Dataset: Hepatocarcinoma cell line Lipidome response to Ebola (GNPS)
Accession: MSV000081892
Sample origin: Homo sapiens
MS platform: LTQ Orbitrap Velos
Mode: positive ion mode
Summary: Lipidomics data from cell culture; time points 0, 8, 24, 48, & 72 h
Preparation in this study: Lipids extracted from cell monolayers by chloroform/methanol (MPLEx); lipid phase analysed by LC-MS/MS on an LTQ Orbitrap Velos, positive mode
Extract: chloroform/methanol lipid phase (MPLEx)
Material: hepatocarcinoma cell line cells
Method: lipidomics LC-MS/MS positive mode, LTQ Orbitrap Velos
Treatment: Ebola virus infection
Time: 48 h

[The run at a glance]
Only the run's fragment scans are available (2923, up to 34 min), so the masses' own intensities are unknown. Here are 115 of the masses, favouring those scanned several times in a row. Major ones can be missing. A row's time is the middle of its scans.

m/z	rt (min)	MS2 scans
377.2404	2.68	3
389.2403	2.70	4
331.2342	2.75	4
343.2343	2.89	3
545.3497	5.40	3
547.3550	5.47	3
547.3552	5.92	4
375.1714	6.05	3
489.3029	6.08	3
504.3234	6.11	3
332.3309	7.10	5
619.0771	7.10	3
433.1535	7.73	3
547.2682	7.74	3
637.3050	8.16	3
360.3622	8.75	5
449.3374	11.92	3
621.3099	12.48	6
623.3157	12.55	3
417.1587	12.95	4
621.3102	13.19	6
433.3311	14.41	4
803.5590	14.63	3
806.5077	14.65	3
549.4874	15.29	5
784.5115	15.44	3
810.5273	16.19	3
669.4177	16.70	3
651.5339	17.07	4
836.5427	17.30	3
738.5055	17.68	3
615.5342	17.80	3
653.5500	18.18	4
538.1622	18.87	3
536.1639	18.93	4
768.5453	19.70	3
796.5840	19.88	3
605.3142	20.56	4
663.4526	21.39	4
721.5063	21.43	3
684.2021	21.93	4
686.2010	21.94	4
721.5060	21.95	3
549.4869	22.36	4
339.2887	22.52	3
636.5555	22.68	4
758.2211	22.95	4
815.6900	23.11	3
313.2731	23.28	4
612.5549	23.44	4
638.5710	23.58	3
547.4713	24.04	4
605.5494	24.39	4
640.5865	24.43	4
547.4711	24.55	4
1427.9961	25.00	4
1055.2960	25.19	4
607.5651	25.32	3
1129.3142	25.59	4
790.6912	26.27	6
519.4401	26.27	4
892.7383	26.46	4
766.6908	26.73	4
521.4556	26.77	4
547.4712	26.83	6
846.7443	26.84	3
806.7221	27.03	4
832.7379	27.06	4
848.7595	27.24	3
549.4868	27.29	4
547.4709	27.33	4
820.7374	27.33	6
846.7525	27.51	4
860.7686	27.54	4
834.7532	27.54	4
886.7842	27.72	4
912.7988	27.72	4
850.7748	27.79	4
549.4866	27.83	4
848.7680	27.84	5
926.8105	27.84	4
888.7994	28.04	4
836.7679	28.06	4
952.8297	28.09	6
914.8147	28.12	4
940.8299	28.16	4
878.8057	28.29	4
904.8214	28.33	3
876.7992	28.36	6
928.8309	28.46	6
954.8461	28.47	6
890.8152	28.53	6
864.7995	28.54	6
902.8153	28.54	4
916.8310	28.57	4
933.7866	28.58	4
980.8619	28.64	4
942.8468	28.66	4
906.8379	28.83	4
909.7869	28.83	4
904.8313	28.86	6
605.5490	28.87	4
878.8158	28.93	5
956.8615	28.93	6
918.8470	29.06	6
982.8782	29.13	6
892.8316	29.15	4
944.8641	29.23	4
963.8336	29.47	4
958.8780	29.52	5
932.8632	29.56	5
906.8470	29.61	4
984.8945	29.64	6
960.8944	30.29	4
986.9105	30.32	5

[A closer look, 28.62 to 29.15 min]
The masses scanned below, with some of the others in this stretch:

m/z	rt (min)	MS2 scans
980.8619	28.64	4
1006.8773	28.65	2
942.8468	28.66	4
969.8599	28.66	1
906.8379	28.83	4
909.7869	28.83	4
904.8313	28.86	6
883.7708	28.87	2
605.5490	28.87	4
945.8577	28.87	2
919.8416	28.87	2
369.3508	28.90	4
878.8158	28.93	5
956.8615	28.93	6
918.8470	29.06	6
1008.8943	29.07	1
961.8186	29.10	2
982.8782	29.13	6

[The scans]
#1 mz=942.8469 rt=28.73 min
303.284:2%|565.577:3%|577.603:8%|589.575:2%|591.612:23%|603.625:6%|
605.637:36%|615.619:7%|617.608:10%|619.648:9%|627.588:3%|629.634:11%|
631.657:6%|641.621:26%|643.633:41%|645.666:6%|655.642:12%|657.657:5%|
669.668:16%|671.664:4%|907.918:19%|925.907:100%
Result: Tentative composition C60H112NO6+.

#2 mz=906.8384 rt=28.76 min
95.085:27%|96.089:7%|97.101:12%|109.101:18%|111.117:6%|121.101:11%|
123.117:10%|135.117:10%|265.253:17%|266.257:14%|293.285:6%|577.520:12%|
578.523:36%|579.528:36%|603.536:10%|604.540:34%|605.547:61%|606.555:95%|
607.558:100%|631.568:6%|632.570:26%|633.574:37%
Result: Tentative composition C57H110NO6+. What was isolated is the M+2 isotope of that ion.

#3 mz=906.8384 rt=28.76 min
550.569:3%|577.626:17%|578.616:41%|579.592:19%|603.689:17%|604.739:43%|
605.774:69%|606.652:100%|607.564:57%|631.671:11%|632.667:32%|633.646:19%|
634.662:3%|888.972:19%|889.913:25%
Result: Tentative composition C57H110NO6+. What was isolated is the M+2 isotope of that ion.

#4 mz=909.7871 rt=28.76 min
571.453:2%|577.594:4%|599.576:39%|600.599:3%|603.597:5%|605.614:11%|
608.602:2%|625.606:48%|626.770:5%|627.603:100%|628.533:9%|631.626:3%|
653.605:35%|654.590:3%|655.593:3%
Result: Ion C57H106NaO6+, likely [M+Na]+ of C57H106O6; structure open. Confidence 0.89. Class: Glycerolipids. This scan alone may not settle the call.
Fragment ions:
627.603 = C41H80NaO2+

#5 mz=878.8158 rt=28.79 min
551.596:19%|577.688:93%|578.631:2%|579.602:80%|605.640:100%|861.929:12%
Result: Tentative composition C55H108NO6+. This scan alone may not settle the call.

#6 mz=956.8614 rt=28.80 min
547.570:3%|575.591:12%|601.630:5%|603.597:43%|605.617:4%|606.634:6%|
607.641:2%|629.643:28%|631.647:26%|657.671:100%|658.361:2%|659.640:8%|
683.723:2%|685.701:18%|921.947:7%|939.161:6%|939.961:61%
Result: Tentative composition C61H114NO6+. This scan alone may not settle the call.

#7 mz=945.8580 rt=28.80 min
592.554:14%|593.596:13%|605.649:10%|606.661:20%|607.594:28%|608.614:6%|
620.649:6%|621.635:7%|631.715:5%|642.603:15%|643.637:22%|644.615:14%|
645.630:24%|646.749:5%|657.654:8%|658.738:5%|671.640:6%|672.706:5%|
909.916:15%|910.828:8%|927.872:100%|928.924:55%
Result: Tentative composition C59H113N2O6+. Another ion of the same compound would help confirm this.

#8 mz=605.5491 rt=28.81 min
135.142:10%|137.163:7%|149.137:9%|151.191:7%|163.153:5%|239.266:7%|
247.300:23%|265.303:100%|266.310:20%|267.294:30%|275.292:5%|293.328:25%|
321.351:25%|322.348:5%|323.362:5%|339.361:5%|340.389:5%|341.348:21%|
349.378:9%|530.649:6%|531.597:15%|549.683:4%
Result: Tentative composition C39H73O4+.

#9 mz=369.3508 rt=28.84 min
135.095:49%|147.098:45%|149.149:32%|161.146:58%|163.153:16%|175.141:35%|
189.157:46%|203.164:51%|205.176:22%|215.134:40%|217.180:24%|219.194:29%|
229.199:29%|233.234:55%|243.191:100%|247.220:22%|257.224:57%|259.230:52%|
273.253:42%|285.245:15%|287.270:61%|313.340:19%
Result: Tentative composition C27H45+. This scan alone may not settle the call. Much of the strong signal is not assigned to this ion.

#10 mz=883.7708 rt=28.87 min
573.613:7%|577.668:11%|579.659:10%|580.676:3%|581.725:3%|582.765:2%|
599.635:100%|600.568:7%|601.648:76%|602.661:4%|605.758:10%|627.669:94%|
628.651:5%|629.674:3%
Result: The ion is C55H104NaO6+. This scan alone may not settle the call.

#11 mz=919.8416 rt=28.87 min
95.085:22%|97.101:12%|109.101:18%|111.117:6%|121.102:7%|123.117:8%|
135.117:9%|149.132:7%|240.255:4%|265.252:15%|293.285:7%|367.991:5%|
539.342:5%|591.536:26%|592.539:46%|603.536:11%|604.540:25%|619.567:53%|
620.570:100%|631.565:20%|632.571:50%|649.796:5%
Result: Tentative composition C57H111N2O6+. Another ion of the same compound would help confirm this. Confidence 0.71.
Fragment ions:
95.085 = C7H11+
97.101 = C7H13+
109.101 = C8H13+
111.117 = C8H15+
121.102 = C9H13+
123.117 = C9H15+
135.117 = C10H15+
149.132 = C11H17+
265.252 = C18H33O+
293.285 = C20H37O+
591.536 = C38H71O4+
603.536 = C39H71O4+
619.567 = C40H75O4+

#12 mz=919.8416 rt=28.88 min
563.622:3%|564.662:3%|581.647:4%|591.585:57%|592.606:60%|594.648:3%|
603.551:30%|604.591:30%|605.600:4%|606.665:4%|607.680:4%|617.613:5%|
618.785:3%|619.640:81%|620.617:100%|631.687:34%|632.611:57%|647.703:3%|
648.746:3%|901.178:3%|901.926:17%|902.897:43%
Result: Tentative composition C57H111N2O6+. Another ion of the same compound would help confirm this. Confidence 0.89.
Fragment ions:
591.585 = C38H75N2O2+
592.606 = C39H78NO2+
619.640 = C42H83O2+
631.687 = C43H87N2+

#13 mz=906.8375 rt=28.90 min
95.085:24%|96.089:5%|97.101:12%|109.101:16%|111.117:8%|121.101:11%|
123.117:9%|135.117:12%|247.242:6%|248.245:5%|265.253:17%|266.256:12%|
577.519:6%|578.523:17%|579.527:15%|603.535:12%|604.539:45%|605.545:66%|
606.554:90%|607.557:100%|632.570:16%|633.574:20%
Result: The ion is C57H110NO6+. What was isolated is the M+2 isotope of that ion.

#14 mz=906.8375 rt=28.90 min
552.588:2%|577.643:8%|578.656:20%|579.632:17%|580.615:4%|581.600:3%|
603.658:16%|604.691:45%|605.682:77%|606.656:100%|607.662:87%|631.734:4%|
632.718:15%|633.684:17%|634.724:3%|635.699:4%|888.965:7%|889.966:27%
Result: Tentative composition C57H110NO6+. What was isolated is the M+2 isotope of that ion. Confidence 0.78.

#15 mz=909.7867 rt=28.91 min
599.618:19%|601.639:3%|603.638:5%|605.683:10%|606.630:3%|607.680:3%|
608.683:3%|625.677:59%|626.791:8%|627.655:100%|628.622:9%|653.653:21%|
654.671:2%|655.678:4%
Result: The ion is C57H106NaO6+. This scan alone may not settle the call.

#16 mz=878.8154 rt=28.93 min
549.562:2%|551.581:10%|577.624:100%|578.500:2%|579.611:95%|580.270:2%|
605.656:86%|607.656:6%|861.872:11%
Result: The ion is C55H108NO6+. This scan alone may not settle the call.

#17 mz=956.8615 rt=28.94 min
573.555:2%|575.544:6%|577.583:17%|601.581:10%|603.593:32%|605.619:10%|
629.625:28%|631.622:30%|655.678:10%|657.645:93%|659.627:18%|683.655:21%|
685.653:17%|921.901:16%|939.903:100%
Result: Tentative composition C61H114NO6+.

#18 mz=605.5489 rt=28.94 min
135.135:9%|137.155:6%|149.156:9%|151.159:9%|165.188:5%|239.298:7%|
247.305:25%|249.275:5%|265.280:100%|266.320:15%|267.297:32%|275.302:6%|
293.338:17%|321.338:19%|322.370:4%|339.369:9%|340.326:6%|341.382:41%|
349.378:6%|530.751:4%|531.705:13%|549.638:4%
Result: Tentative composition C39H73O4+. This scan alone may not settle the call.

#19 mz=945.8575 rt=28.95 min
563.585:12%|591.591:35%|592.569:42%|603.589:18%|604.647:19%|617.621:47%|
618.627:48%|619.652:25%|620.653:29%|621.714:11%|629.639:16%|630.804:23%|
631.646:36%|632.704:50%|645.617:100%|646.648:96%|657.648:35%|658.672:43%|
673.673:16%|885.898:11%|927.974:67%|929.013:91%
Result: Tentative composition C59H113N2O6+. Another ion of the same compound would help confirm this.

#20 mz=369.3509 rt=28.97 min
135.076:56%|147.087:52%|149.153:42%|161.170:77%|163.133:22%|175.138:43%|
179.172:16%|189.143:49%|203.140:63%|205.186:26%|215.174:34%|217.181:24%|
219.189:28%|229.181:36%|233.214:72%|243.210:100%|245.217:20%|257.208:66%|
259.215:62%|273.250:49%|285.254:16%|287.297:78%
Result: Tentative composition C27H45+. Much of the strong signal is not assigned to this ion.

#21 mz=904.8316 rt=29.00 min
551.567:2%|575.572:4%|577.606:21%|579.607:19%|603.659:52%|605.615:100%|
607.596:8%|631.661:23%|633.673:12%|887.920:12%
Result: This mass peaks at the same time as that of scan 4, and the two masses fit one molecule, C57H106O6, as [M+Na]+ there and [M+NH4]+ here. The ion is then C57H110NO6+.

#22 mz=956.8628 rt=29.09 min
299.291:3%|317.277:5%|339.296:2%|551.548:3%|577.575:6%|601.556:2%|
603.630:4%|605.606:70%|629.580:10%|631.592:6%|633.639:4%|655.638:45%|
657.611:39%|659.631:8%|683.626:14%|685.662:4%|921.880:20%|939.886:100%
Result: Tentative composition C61H114NO6+.

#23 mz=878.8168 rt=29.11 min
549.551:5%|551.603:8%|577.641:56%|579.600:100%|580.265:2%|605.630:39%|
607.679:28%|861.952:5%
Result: The ion is C55H108NO6+. This scan alone may not settle the call.

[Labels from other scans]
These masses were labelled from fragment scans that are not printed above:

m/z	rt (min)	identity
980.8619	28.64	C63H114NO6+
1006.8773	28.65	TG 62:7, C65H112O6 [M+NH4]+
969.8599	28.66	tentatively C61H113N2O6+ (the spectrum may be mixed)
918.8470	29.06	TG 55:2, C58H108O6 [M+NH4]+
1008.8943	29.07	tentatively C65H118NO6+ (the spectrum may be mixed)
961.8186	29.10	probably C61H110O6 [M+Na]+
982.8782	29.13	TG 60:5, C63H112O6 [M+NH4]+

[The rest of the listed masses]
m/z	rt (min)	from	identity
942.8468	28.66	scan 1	tentatively C60H112NO6+
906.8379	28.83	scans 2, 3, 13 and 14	perhaps an isotope peak of C57H110NO6+
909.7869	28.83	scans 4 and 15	probably C57H106O6 [M+Na]+
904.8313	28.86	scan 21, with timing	probably [M+NH4]+ of the molecule that gives 909.7869 (C57H106O6)
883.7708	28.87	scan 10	probably C55H104NaO6+
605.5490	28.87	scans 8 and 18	tentatively C39H73O4+
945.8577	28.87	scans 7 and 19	tentatively C59H113N2O6+
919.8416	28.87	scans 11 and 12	tentatively C57H111N2O6+
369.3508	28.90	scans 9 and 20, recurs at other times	tentatively C27H45+ (the spectrum may be mixed) (perhaps background, or a peak's tail)
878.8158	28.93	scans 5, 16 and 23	tentatively C55H108NO6+
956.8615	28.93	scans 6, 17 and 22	tentatively C61H114NO6+

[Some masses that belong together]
- At 28.83 min, 2 masses probably come from one molecule, C57H106O6: 909.7869 [M+Na]+ and 904.8313 [M+NH4]+.